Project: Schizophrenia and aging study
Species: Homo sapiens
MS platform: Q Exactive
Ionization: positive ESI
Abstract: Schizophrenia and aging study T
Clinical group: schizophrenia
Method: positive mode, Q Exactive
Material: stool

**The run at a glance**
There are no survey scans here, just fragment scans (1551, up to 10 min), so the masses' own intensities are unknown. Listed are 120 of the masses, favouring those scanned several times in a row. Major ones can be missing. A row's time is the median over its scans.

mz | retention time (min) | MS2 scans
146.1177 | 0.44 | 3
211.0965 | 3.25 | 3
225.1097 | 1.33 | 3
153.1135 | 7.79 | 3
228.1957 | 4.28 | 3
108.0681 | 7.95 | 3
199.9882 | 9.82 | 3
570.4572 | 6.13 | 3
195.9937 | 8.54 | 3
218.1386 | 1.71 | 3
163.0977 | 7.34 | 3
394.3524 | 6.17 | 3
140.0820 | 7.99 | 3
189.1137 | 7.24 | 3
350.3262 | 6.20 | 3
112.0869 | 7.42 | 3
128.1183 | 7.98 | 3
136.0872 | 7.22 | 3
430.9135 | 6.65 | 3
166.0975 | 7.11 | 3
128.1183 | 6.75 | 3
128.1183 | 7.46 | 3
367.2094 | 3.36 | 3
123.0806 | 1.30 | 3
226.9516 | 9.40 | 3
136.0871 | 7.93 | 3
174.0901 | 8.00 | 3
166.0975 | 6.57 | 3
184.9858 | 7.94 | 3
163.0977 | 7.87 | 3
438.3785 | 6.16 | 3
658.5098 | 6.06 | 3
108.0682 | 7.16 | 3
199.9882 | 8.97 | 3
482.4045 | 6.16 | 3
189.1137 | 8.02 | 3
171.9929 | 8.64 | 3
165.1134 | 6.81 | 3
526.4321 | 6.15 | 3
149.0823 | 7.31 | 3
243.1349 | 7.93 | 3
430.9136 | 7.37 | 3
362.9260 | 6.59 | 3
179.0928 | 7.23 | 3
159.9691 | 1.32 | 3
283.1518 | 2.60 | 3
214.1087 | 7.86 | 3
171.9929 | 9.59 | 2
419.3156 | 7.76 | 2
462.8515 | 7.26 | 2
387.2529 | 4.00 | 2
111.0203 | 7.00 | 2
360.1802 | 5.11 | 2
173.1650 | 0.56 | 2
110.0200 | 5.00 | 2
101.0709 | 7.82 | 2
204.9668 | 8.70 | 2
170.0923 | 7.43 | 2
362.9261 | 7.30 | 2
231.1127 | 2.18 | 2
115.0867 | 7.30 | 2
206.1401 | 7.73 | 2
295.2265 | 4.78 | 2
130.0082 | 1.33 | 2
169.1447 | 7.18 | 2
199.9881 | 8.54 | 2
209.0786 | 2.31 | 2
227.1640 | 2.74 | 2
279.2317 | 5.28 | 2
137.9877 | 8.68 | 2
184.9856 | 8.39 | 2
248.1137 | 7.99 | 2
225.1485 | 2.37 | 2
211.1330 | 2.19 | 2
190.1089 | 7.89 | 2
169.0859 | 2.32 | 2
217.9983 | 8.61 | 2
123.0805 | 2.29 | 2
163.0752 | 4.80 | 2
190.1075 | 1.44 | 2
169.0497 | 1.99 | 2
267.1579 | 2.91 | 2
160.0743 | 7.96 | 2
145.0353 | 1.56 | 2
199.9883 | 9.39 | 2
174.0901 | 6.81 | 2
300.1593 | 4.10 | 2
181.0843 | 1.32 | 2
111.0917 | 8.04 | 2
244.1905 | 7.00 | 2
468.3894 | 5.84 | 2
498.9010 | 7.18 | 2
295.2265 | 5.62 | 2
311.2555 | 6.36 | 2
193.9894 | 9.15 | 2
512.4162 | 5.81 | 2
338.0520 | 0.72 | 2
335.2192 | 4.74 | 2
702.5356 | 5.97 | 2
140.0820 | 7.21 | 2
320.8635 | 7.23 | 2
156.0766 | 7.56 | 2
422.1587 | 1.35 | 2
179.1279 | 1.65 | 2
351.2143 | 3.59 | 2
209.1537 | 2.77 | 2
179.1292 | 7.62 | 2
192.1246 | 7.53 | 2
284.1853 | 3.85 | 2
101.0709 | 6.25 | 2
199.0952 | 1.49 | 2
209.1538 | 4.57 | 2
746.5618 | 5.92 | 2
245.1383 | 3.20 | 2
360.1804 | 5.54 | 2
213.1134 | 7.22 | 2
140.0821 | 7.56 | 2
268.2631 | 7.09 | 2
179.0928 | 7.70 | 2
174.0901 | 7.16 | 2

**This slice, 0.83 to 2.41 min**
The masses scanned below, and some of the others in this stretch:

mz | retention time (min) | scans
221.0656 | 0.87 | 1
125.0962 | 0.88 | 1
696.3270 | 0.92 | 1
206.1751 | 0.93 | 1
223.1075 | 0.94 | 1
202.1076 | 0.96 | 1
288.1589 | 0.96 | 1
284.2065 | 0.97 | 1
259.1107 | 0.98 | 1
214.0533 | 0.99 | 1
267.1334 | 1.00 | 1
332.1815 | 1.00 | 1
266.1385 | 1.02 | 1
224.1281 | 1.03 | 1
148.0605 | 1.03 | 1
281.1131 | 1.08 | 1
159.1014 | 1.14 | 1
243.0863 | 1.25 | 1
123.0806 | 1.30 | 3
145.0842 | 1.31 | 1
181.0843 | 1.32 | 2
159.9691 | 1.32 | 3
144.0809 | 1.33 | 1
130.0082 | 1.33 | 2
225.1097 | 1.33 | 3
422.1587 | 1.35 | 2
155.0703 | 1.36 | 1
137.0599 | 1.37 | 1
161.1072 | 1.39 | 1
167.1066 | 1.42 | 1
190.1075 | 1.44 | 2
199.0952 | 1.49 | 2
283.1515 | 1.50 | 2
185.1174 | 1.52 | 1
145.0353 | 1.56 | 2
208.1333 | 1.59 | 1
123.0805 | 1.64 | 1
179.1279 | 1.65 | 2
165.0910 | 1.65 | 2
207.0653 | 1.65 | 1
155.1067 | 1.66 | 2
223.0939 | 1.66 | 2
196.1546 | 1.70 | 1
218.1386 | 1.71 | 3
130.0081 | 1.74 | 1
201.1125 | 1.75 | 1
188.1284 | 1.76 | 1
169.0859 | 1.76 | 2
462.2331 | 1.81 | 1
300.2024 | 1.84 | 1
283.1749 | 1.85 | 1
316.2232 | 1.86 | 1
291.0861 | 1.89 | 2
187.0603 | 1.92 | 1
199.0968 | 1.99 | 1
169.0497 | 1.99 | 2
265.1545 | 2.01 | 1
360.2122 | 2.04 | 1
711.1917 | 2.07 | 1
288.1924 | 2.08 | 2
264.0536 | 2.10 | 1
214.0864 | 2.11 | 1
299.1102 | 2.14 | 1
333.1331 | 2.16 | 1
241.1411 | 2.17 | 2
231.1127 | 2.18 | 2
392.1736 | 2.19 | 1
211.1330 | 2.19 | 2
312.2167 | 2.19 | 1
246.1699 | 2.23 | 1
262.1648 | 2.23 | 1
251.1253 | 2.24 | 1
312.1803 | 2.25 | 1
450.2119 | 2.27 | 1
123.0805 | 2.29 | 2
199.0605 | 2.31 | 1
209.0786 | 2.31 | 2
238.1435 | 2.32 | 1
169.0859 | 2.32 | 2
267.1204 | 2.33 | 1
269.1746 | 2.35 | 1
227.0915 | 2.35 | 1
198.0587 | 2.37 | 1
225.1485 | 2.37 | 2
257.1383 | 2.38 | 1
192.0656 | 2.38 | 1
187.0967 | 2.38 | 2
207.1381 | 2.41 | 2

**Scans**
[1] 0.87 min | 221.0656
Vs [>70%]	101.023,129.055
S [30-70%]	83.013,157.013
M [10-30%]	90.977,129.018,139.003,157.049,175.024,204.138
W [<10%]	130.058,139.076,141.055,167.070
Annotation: Ion C8H13O7+, likely [M+H]+ of C8H12O7; structure open. (p = 0.94).
Annotated peaks:
  175.024 C6H7O6+ loss of C2H6O
  157.049 C7H9O4+ loss of CH2O2 + H2O
  157.013 C6H5O5+
  141.055 C7H9O3+ loss of CH4O4
  129.055 C6H9O3+ loss of C2H4O4
  129.018 C5H5O4+ loss of C3H8O3
  101.023 C4H5O3+
  83.013 C4H3O2+
Structure candidates for C8H12O7 [M+H]+, most likely first:
  2-(2-ethoxy-1-hydroxy-2-oxoethyl)butanedioic acid, CCOC(=O)C(O)C(CC(=O)O)C(=O)O (0.17)
  2-(2-ethoxy-2-oxoethyl)-3-hydroxybutanedioic acid, CCOC(=O)CC(C(=O)O)C(O)C(=O)O (0.14)
  2-(2-ethoxy-2-oxoethyl)-2-hydroxybutanedioic acid, CCOC(=O)CC(O)(CC(=O)O)C(=O)O (0.04)
  2-ethoxycarbonyl-2-(1-hydroxyethyl)propanedioic acid, CCOC(=O)C(C(=O)O)(C(=O)O)C(C)O (0.04)
  none of these (0.61)

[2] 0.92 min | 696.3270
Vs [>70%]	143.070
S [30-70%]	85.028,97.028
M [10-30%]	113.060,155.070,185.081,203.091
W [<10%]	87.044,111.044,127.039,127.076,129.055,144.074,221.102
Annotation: Ion C27H54NO19+, likely [M+NH4]+ of C27H50O19; structure open. (p = 0.80).
Annotated peaks:
  221.102 C9H17O6+
  203.091 C9H15O5+
  185.081 C9H13O4+
  155.070 C8H11O3+
  143.070 C7H11O3+
  129.055 C6H9O3+
  127.076 C7H11O2+
  127.039 C6H7O3+
  113.060 C6H9O2+
  111.044 C6H7O2+
  97.028 C5H5O2+
  87.044 C4H7O2+
  85.028 C4H5O2+

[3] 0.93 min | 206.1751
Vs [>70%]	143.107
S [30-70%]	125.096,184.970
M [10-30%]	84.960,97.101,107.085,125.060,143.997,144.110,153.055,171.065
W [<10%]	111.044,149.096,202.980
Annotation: Ion C10H24NO3+, likely [M+NH4]+ of C10H20O3; structure open. (p = 0.94).
Annotated peaks:
  143.107 C8H15O2+
  125.096 C8H13O+
  107.085 C8H11+
  97.101 C7H13+

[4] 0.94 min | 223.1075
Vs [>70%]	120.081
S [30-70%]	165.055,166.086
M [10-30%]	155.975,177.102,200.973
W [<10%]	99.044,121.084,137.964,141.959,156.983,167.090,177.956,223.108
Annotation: Glycyl-phenylalanine, NCC(=O)NC(Cc1ccccc1)C(=O)O or a close isomer (C11H14N2O3, [M+H]+). (p = 0.95). Class: Carboxylic acids and derivatives.
Annotated peaks:
  223.108 C11H15N2O3+ precursor
  177.102 C10H13N2O+ loss of CH2O2
  166.086 C9H12NO2+ loss of C2H3NO
  165.055 C9H9O3+ loss of C2H6N2
  120.081 C8H10N+
  99.044 C5H7O2+

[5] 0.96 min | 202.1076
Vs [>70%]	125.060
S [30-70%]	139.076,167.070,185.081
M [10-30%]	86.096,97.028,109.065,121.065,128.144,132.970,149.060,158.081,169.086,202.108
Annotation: Ion C9H16NO4+, likely [M+NH4]+ of C9H12O4; structure open. (p = 0.85).
Annotated peaks:
  202.108 C9H16NO4+ precursor
  185.081 C9H13O4+ loss of NH3
  167.070 C9H11O3+ loss of H2O + NH3
  158.081 C7H12NO3+ loss of C2H4O
  149.060 C9H9O2+ loss of 2 H2O + NH3
  139.076 C8H11O2+ loss of CH5NO2
  125.060 C7H9O2+ loss of C2H7NO2
  121.065 C8H9O+
  109.065 C7H9O+ loss of C2H7NO3
  97.028 C5H5O2+
Structure candidates for C9H12O4 [M+NH4]+, most likely first:
  CC1(C2CCC(=O)O2)CCC(=O)O1 (in silico) (0.11)
  none of these (0.89)

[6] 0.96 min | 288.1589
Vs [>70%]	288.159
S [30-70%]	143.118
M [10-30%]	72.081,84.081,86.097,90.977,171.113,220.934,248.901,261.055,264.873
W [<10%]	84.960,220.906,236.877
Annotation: Best ion formula, uncertain: C17H22NO3+. Another ion of the same compound would help confirm this. Much of the strong signal is not assigned to this ion.

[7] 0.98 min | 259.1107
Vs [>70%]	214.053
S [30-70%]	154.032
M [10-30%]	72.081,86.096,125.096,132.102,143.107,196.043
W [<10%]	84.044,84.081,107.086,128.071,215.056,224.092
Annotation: Ion formula C11H19N2O3S+; adduct and structure open. (p = 0.98).
Annotated peaks:
  214.053 C9H12NO3S+ loss of C2H7N
  196.043 C9H10NO2S+
  154.032 C7H8NOS+
  143.107 C8H15O2+
  132.102 C6H14NO2+
  128.071 C6H10NO2+
  125.096 C8H13O+
  107.086 C8H11+
  86.096 C5H12N+
  84.081 C5H10N+
  84.044 C4H6NO+
  72.081 C4H10N+

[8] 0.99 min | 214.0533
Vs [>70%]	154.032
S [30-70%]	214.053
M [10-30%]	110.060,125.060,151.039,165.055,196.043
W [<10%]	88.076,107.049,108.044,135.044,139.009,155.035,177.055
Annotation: Best ion formula, uncertain: C9H12NO3S+. (p = 0.76).
Annotated peaks:
  214.053 C9H12NO3S+ precursor
  196.043 C9H10NO2S+ loss of H2O
  165.055 C9H9O3+ loss of H3NS
  154.032 C7H8NOS+ loss of C2H4O2
  151.039 C8H7O3+ loss of CH5NS
  135.044 C8H7O2+ loss of CH5NOS
  125.060 C7H9O2+ loss of C2H3NOS
  110.060 C6H8NO+
  108.044 C6H6NO+
  107.049 C7H7O+

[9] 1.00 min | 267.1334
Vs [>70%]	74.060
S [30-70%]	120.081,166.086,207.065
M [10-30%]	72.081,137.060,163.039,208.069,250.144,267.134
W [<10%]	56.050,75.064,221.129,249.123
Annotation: Tentative: H-Thr-Phe-OH (C13H18N2O4, [M+H]+), CC(O)C(N)C(=O)NC(Cc1ccccc1)C(=O)O, or a close isomer. Class: Carboxylic acids and derivatives.
Annotated peaks:
  267.134 C13H19N2O4+ precursor
  249.123 C13H17N2O3+ loss of H2O
  221.129 C12H17N2O2+ loss of CH2O2
  166.086 C9H12NO2+
  137.060 C8H9O2+
  120.081 C8H10N+
  74.060 C3H8NO+
  72.081 C4H10N+
  56.050 C3H6N+

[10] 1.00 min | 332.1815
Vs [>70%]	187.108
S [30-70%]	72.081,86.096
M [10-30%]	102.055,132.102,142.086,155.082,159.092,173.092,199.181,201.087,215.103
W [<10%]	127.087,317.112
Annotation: Ion C14H26N3O6+, likely [M+H]+ of C14H25N3O6; structure open. (p = 0.97).
Annotated peaks:
  215.103 C9H15N2O4+
  201.087 C8H13N2O4+
  199.181 C11H23N2O+
  187.108 C8H15N2O3+
  173.092 C7H13N2O3+
  159.092 C10H11N2+
  155.082 C7H11N2O2+
  142.086 C7H12NO2+
  132.102 C6H14NO2+
  127.087 C6H11N2O+
  102.055 C4H8NO2+
  86.096 C5H12N+
  72.081 C4H10N+
Structure candidates for C14H25N3O6 [M+H]+, most likely first:
  Asp-Val-Val, CC(C)C(NC(=O)C(NC(=O)C(N)CC(=O)O)C(C)C)C(=O)O (0.14)
  none of these (0.86)

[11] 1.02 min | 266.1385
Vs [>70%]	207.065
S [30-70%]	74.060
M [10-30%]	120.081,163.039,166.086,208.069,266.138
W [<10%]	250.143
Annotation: Ion formula C14H20NO4+; adduct and structure open. (p = 0.94).
Annotated peaks:
  266.138 C14H20NO4+ precursor
  207.065 C11H11O4+ loss of C3H9N
  166.086 C9H12NO2+
  163.039 C9H7O3+
  120.081 C8H10N+
  74.060 C3H8NO+

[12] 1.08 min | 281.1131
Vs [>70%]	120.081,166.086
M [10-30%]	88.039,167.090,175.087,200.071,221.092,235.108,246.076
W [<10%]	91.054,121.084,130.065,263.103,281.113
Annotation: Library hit: Asp-Phe; C13H16N2O5; [M+H]+; NC(CC(=O)O)C(=O)NC(Cc1ccccc1)C(=O)O.
Annotated peaks:
  281.113 C13H17N2O5+ precursor
  263.103 C13H15N2O4+ loss of H2O
  246.076 C13H12NO4+ loss of H2O + NH3
  235.108 C12H15N2O3+ loss of CH2O2
  221.092 C11H13N2O3+ (piece *C(N)C(=O)NC(Cc1ccccc1)C(=O)O)
  200.071 C12H10NO2+
  175.087 C10H11N2O+
  166.086 C9H12NO2+ (piece *NC(Cc1ccccc1)C(=O)O)
  130.065 C9H8N+
  120.081 C8H10N+ phenylalanine immonium
  91.054 C7H7+ benzyl/tropylium
  88.039 C3H6NO2+

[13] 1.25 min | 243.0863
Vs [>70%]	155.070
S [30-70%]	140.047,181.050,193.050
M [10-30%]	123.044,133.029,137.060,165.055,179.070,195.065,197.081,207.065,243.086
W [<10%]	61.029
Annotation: Ion C11H15O6+, likely [M+H]+ of C11H14O6; structure open. (p = 0.96). Class: Organooxygen compounds.
Annotated peaks:
  243.086 C11H15O6+ precursor
  207.065 C11H11O4+ loss of 2 H2O
  197.081 C10H13O4+ loss of CH2O2
  195.065 C10H11O4+ loss of CH4O2
  193.050 C10H9O4+
  181.050 C9H9O4+ loss of C2H6O2
  179.070 C10H11O3+ loss of CH2O2 + H2O
  165.055 C9H9O3+ loss of C2H6O3
  155.070 C8H11O3+ loss of C3H4O3
  140.047 C7H8O3+•
  137.060 C8H9O2+
  133.029 C8H5O2+
  123.044 C7H7O2+
  61.029 C2H5O2+
Structure candidates for C11H14O6 [M+H]+, most likely first:
  2,3-dihydroxy-1-(4-hydroxy-3,5-dimethoxyphenyl)propan-1-one, COc1cc(C(=O)C(O)CO)cc(OC)c1O (0.48)
  methyl 2-hydroxy-2-(4-hydroxy-3,5-dimethoxyphenyl)acetate, COC(=O)C(O)c1cc(OC)c(O)c(OC)c1 (0.04)
  none of these (0.48)

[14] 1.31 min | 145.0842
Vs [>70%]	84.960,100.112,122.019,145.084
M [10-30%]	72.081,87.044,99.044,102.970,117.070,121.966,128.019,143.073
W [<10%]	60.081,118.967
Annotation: Fragments with one fitting formula: 99.044 C5H7O2+, 87.044 C4H7O2+, 72.081 C4H10N+.

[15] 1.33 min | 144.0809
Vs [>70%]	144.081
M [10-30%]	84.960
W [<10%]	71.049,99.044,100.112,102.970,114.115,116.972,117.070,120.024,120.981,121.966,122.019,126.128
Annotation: Best ion formula, uncertain: C10H10N+. This spectrum alone may not be enough to confirm it.

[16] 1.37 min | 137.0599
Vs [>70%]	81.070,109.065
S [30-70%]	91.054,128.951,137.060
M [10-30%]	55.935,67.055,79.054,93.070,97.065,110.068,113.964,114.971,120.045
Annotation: Ion formula C8H9O2+; adduct and structure open. (p = 1.00).
Annotated peaks:
  137.060 C8H9O2+ precursor
  109.065 C7H9O+ loss of CO
  93.070 C7H9+ loss of CO2
  91.054 C7H7+ loss of CH2O2
  81.070 C6H9+ loss of C2O2
  79.054 C6H7+ loss of C2H2O2
  67.055 C5H7+ loss of C3H2O2

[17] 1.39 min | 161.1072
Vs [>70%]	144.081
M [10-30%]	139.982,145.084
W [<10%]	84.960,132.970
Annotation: Ion C10H13N2+, likely [M+H]+ of C10H12N2; structure open. (p = 0.98). Class: Indoles and derivatives.
Annotated peaks:
  144.081 C10H10N+ loss of NH3
Structure candidates for C10H12N2 [M+H]+, most likely first:
  Tryptamine, NCCc1c[nH]c2ccccc12 (0.38)
  1-(1H-indol-3-yl)ethanamine, CC(N)c1c[nH]c2ccccc12 (0.03)
  none of these (0.59)

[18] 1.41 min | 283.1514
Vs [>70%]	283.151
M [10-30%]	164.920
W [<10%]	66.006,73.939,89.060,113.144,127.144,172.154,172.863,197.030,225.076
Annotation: Best ion formula, uncertain: C13H24NaO5+. This spectrum alone may not be enough to confirm it.

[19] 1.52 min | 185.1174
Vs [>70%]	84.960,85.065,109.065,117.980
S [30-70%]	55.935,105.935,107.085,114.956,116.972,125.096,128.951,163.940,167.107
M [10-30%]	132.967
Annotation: Ion C10H17O3+, likely [M+H]+ of C10H16O3; structure open. Much of the strong signal is not assigned to this ion.

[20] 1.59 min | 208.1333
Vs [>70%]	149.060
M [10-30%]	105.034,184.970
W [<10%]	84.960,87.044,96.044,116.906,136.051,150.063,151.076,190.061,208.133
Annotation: Likely Benzoylcholine, C[N+](C)(C)CCOC(=O)c1ccccc1 (C12H18NO2, [M]+). (p = 0.81). Class: Benzene and substituted derivatives.
Annotated peaks:
  208.133 C12H18NO2+ precursor
  149.060 C9H9O2+ (piece *CCOC(=O)c1ccccc1)
  105.034 C7H5O+ benzoyl
  96.044 C5H6NO+
  87.044 C4H7O2+
Structure candidates for C12H18NO2 [M]+, most likely first:
  Benzoylcholine, C[N+](C)(C)CCOC(=O)c1ccccc1 (0.81)
  none of these (0.19)

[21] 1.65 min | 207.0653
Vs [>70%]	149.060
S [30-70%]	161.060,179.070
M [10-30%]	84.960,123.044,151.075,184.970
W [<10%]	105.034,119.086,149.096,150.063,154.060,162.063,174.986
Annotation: Ion formula C11H11O4+; adduct and structure open. (p = 1.00).
Annotated peaks:
  179.070 C10H11O3+ loss of CO
  161.060 C10H9O2+ loss of CH2O2
  151.075 C9H11O2+ loss of C2O2
  149.060 C9H9O2+ loss of C2H2O2
  123.044 C7H7O2+ loss of C4H4O2
  119.086 C9H11+ loss of C2O4
  105.034 C7H5O+

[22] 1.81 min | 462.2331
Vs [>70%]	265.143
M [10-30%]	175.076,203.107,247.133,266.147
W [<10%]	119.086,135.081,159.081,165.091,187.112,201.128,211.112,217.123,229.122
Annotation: Ion C21H36NO10+, likely [M+NH4]+ of C21H32O10; structure open. (p = 0.98). Class: Prenol lipids.
Annotated peaks:
  265.143 C15H21O4+
  247.133 C15H19O3+
  229.122 C15H17O2+
  217.123 C14H17O2+
  211.112 C15H15O+
  203.107 C13H15O2+
  201.128 C14H17O+
  187.112 C13H15O+
  175.076 C11H11O2+
  165.091 C10H13O2+
  159.081 C11H11O+
  135.081 C9H11O+
  119.086 C9H11+
Structure candidates for C21H32O10 [M+NH4]+, most likely first:
  dihydrophaseic acid 4-O-glucoside, CC(C=CC1(O)C2(C)COC1(C)CC(OC1OC(CO)C(O)C(O)C1O)C2)=CC(=O)O (0.27)
  CC1C2(OC3OC(CO)C(O)C(O)C3O)CC34CC(=O)OC3(CC(O)C4C)C1(C)CO2 (0.05)
  none of these (0.68)

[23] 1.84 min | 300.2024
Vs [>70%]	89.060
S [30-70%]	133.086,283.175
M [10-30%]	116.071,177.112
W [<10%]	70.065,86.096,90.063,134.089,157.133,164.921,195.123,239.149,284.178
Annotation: Hexaethylene glycol, OCCOCCOCCOCCOCCOCCO; C12H26O7, [M+NH4]+. No standard was run. (p = 0.92). Class: Organooxygen compounds.
Annotated peaks:
  283.175 C12H27O7+ loss of NH3
  195.123 C8H19O5+ (piece *OCCOCCOCCOCCO)
  133.086 C6H13O3+ (piece *CCOCCOCCO)
  89.060 C4H9O2+ (piece *CCOCCO)
Structure candidates for C12H26O7 [M+NH4]+, most likely first:
  Hexaethylene glycol, OCCOCCOCCOCCOCCOCCO (0.92)
  none of these (0.08)

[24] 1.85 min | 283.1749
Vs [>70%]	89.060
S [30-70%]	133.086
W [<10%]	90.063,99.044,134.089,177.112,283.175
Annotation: Comes out with scan 23, and the two masses fit one molecule, C12H26O7, as [M+NH4]+ there and [M+H]+ here. The ion is then C12H27O7+.
Annotated peaks:
  283.175 C12H27O7+ precursor
  177.112 C8H17O4+
  133.086 C6H13O3+
  99.044 C5H7O2+
  89.060 C4H9O2+

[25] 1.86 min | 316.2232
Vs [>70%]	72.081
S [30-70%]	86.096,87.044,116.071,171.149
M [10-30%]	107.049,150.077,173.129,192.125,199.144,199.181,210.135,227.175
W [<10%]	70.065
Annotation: Ion C15H30N3O4+, likely [M+H]+ of C15H29N3O4; structure open. (p = 0.97).
Annotated peaks:
  227.175 C12H23N2O2+ loss of C3H7NO2
  199.181 C11H23N2O+
  199.144 C10H19N2O2+
  173.129 C8H17N2O2+
  171.149 C9H19N2O+
  116.071 C5H10NO2+
  107.049 C7H7O+
  87.044 C4H7O2+
  86.096 C5H12N+
  72.081 C4H10N+
  70.065 C4H8N+

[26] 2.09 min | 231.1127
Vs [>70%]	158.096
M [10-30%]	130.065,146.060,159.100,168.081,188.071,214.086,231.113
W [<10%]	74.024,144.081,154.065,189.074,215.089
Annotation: C13H14N2O2, seen as [M+H]+. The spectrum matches Tetrahydroharman-3-carboxylic acid, CC1NC(C(=O)O)Cc2c1[nH]c1ccccc21 (MSI level 2). Compound class: Alkaloids and derivatives / Harmala alkaloids.
Annotated peaks:
  231.113 C13H15N2O2+ precursor
  214.086 C13H12NO2+ loss of NH3
  188.071 C11H10NO2+ loss of C2H5N
  168.081 C12H10N+ loss of CH5NO2
  158.096 C11H12N+ loss of C2H3NO2
  154.065 C11H8N+ loss of C2H7NO2
  146.060 C9H8NO+ loss of C4H7NO
  144.081 C10H10N+ loss of C3H5NO2
  130.065 C9H8N+ indolylmethyl (quinolinium)
  74.024 C2H4NO2+

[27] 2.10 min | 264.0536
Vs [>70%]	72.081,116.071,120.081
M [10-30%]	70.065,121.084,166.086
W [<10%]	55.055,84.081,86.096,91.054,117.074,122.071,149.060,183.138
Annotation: Tentative formulas, best first: C9H14NO6S+ 0.71; C12H11ClN3O2+ 0.12. Top candidate: [M+H]+ of C9H13NO6S. Assuming C9H14NO6S+: assigned product ions: 166.086 C9H12NO2+, 120.081 C8H10N+, 116.071 C5H10NO2+, 84.081 C5H10N+, 72.081 C4H10N+, 70.065 C4H8N+.

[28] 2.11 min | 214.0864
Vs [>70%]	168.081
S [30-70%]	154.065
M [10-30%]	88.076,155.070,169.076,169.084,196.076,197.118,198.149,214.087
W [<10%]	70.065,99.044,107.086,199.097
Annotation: Appears at about the same time as scan 26, and the two masses fit one molecule, C13H14N2O2, as [M+H]+ there and [M+H-NH3]+ here. The ion is then C13H12NO2+.
Annotated peaks:
  214.087 C13H12NO2+ precursor
  196.076 C13H10NO+ loss of H2O
  168.081 C12H10N+ loss of CH2O2
  154.065 C11H8N+ loss of C2H4O2
  99.044 C5H7O2+

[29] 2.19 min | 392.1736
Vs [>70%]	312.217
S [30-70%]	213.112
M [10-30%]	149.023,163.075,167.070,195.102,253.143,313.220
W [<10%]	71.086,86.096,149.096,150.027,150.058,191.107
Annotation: Tentative formulas, best first: C17H30NO7S+ 0.37. Precursor loses SO3 to 312.217. Fragments with one fitting formula: 86.096 C5H12N+.

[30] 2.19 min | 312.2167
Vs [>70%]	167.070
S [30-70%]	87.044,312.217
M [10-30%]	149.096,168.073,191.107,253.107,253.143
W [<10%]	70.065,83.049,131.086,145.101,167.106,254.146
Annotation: Ion C17H30NO4+, likely [M]+ of C17H30NO4; structure open. (p = 0.70).
Annotated peaks:
  312.217 C17H30NO4+ precursor
  253.143 C14H21O4+ loss of C3H9N
  167.106 C10H15O2+
  167.070 C9H11O3+
  149.096 C10H13O+
  145.101 C11H13+
  131.086 C10H11+
  87.044 C4H7O2+
  83.049 C5H7O+
  70.065 C4H8N+

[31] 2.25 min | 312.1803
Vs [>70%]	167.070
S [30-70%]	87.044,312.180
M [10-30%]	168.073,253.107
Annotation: Ion C16H26NO5+, likely [M]+ of C16H26NO5; structure open. (p = 0.75).
Annotated peaks:
  312.180 C16H26NO5+ precursor
  253.107 C13H17O5+ loss of C3H9N
  167.070 C9H11O3+
  87.044 C4H7O2+

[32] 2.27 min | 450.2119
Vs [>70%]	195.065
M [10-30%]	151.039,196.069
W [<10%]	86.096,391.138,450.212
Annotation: Ion C23H32NO8+, likely [M]+ of C23H32NO8; structure open. (p = 0.85). Class: Benzene and substituted derivatives.
Annotated peaks:
  450.212 C23H32NO8+ precursor
  391.138 C20H23O8+ loss of C3H9N
  195.065 C10H11O4+
  151.039 C8H7O3+
Structure candidates for C23H32NO8 [M]+, most likely first:
  COc1cc(C(O)C(CO)Oc2ccc(C(=O)OCC[N+](C)(C)C)cc2OC)ccc1O (in silico) (0.20)
  none of these (0.80)

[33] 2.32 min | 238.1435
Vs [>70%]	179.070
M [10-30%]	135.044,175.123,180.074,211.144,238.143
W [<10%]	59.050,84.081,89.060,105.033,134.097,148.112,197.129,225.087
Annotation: Ion C13H20NO3+, likely [M]+ of C13H20NO3; structure open. (p = 0.84).
Annotated peaks:
  238.143 C13H20NO3+ precursor
  179.070 C10H11O3+ loss of C3H9N
  148.112 C10H14N+ loss of C3H6O3
  135.044 C8H7O2+
  134.097 C9H12N+
  84.081 C5H10N+
Structure candidates for C13H20NO3 [M]+, most likely first:
  2-(4-methoxybenzoyl)oxyethyl-trimethylazanium, COc1ccc(C(=O)OCC[N+](C)(C)C)cc1 (0.38)
  COc1cccc(C(=O)OCC[N+](C)(C)C)c1 (in silico) (0.04)
  none of these (0.58)

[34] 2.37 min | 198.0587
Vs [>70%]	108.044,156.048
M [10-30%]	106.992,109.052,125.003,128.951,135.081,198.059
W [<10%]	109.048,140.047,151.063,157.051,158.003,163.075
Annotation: Best ion formula, uncertain: C9H12NO2S+. (p = 0.89).
Annotated peaks:
  198.059 C9H12NO2S+ precursor
  156.048 C7H10NOS+ loss of C2H2O
  135.081 C9H11O+ loss of HNOS
  109.052 C6H7NO+•
  108.044 C6H6NO+ loss of C3H6OS

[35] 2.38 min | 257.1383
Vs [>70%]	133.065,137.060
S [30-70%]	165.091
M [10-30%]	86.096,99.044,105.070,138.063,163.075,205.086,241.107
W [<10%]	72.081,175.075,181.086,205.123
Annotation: Fragments with one fitting formula: 165.091 C10H13O2+, 137.060 C8H9O2+, 105.070 C8H9+, 99.044 C5H7O2+, 86.096 C5H12N+, 72.081 C4H10N+.

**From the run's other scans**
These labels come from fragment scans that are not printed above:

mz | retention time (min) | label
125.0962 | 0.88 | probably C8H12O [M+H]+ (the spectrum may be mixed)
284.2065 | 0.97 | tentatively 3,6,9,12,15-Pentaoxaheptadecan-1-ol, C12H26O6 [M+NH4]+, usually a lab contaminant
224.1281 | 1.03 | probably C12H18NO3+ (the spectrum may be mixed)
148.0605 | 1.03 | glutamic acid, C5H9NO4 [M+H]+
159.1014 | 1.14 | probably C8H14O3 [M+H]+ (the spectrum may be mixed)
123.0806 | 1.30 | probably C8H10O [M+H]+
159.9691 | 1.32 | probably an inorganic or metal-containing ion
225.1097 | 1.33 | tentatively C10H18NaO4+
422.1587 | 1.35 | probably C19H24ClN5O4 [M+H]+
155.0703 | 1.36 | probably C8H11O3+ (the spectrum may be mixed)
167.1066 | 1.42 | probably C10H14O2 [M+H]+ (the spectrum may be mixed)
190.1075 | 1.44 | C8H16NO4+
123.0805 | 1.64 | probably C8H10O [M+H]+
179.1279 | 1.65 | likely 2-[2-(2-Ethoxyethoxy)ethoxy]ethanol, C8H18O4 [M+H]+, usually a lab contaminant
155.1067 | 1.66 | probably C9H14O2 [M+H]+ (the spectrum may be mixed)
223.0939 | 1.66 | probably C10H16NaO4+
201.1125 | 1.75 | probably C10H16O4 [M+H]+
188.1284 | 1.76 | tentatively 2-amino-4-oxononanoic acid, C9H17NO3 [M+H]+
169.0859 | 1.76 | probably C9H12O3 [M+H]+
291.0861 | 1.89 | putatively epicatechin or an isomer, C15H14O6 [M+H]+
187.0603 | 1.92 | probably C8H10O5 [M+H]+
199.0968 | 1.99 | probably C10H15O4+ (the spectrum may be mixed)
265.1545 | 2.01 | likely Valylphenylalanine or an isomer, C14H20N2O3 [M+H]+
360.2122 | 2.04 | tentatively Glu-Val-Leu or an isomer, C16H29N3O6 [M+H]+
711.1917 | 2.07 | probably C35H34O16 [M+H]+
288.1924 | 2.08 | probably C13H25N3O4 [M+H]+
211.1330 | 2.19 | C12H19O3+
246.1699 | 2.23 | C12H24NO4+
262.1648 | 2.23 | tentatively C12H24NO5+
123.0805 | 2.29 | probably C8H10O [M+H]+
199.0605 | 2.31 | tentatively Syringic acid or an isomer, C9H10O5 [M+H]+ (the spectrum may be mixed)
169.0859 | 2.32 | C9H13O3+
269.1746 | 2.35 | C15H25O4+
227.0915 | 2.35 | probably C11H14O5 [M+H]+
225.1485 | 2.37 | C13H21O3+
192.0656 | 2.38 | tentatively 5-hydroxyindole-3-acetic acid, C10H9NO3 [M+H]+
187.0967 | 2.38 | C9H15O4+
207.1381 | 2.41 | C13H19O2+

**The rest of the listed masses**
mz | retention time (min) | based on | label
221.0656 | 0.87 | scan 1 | probably C8H12O7 [M+H]+
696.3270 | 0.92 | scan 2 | probably C27H50O19 [M+NH4]+
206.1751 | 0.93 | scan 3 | probably C10H20O3 [M+NH4]+
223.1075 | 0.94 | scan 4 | Glycyl-phenylalanine or an isomer, C11H14N2O3 [M+H]+
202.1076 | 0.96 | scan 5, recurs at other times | probably C9H12O4 [M+NH4]+ (perhaps background, or a peak's tail)
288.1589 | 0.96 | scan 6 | tentatively C17H22NO3+ (the spectrum may be mixed)
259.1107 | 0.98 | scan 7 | C11H19N2O3S+
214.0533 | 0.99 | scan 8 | tentatively C9H12NO3S+
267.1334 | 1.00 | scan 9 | tentatively H-Thr-Phe-OH or an isomer, C13H18N2O4 [M+H]+
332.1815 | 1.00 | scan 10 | probably C14H25N3O6 [M+H]+
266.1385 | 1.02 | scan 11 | C14H20NO4+
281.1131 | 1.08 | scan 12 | putatively Asp-Phe, C13H16N2O5 [M+H]+
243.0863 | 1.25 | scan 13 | probably C11H14O6 [M+H]+
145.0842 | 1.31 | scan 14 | unknown
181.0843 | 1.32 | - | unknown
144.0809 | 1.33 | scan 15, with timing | probably [M+H-NH3]+ of the molecule that gives 161.1072 (C10H12N2)
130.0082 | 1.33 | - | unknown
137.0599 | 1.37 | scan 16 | C8H9O2+
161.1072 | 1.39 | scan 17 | probably C10H12N2 [M+H]+
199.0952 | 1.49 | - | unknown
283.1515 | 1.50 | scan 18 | tentatively C13H24NaO5+
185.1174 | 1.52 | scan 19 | probably C10H16O3 [M+H]+ (the spectrum may be mixed)
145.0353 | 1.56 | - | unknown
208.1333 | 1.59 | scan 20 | likely Benzoylcholine, C12H18NO2 [M]+
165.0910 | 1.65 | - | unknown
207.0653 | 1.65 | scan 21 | C11H11O4+
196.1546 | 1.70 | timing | probably [M+NH4]+ of the molecule that gives 179.1279 (likely 2-[2-(2-Ethoxyethoxy)ethoxy]ethanol), usually a lab contaminant
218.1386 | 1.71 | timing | probably [M+NH4]+ of the molecule that gives 201.1125 (C10H16O4)
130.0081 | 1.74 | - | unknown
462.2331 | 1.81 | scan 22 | probably C21H32O10 [M+NH4]+
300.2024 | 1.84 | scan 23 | Hexaethylene glycol, C12H26O7 [M+NH4]+, usually a lab contaminant
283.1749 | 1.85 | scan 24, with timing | probably [M+H]+ of the molecule that gives 300.2024 (Hexaethylene glycol), usually a lab contaminant
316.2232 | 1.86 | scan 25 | probably C15H29N3O4 [M+H]+
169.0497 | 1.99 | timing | probably [M+H-H2O]+ of the molecule that gives 187.0603 (C8H10O5)
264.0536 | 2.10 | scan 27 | unknown
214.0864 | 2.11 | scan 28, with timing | probably [M+H-NH3]+ of the molecule that gives 231.1127 (putatively Tetrahydroharman-3-carboxylic acid)
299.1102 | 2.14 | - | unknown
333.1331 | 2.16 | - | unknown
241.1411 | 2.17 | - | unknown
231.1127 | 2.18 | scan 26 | putatively Tetrahydroharman-3-carboxylic acid, C13H14N2O2 [M+H]+
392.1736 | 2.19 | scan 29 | unknown
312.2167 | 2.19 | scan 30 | probably C17H30NO4 [M]+
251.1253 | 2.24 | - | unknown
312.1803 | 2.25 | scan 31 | probably C16H26NO5 [M]+
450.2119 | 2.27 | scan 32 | probably C23H32NO8 [M]+
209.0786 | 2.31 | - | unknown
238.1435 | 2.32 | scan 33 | probably C13H20NO3 [M]+
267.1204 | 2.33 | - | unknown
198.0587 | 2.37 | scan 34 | tentatively C9H12NO2S+
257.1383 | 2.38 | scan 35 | unknown

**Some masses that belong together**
- At 1.39 min, 2 masses probably come from one molecule, C10H12N2: 161.1072 [M+H]+ and 144.0809 [M+H-NH3]+.
- At 1.65 min, 2 masses probably come from one molecule, likely 2-[2-(2-Ethoxyethoxy)ethoxy]ethanol (C8H18O4), usually a lab contaminant: 179.1279 [M+H]+ and 196.1546 [M+NH4]+.
- At 1.75 min, 2 masses probably come from one molecule, C10H16O4: 201.1125 [M+H]+ and 218.1386 [M+NH4]+.
- At 1.84 min, 2 masses probably come from one molecule, Hexaethylene glycol (C12H26O7), usually a lab contaminant: 300.2024 [M+NH4]+ and 283.1749 [M+H]+.
- At 1.92 min, 2 masses probably come from one molecule, C8H10O5: 187.0603 [M+H]+ and 169.0497 [M+H-H2O]+.
- At 2.18 min, 2 masses probably come from one molecule, putatively Tetrahydroharman-3-carboxylic acid (C13H14N2O2): 231.1127 [M+H]+ and 214.0864 [M+H-NH3]+.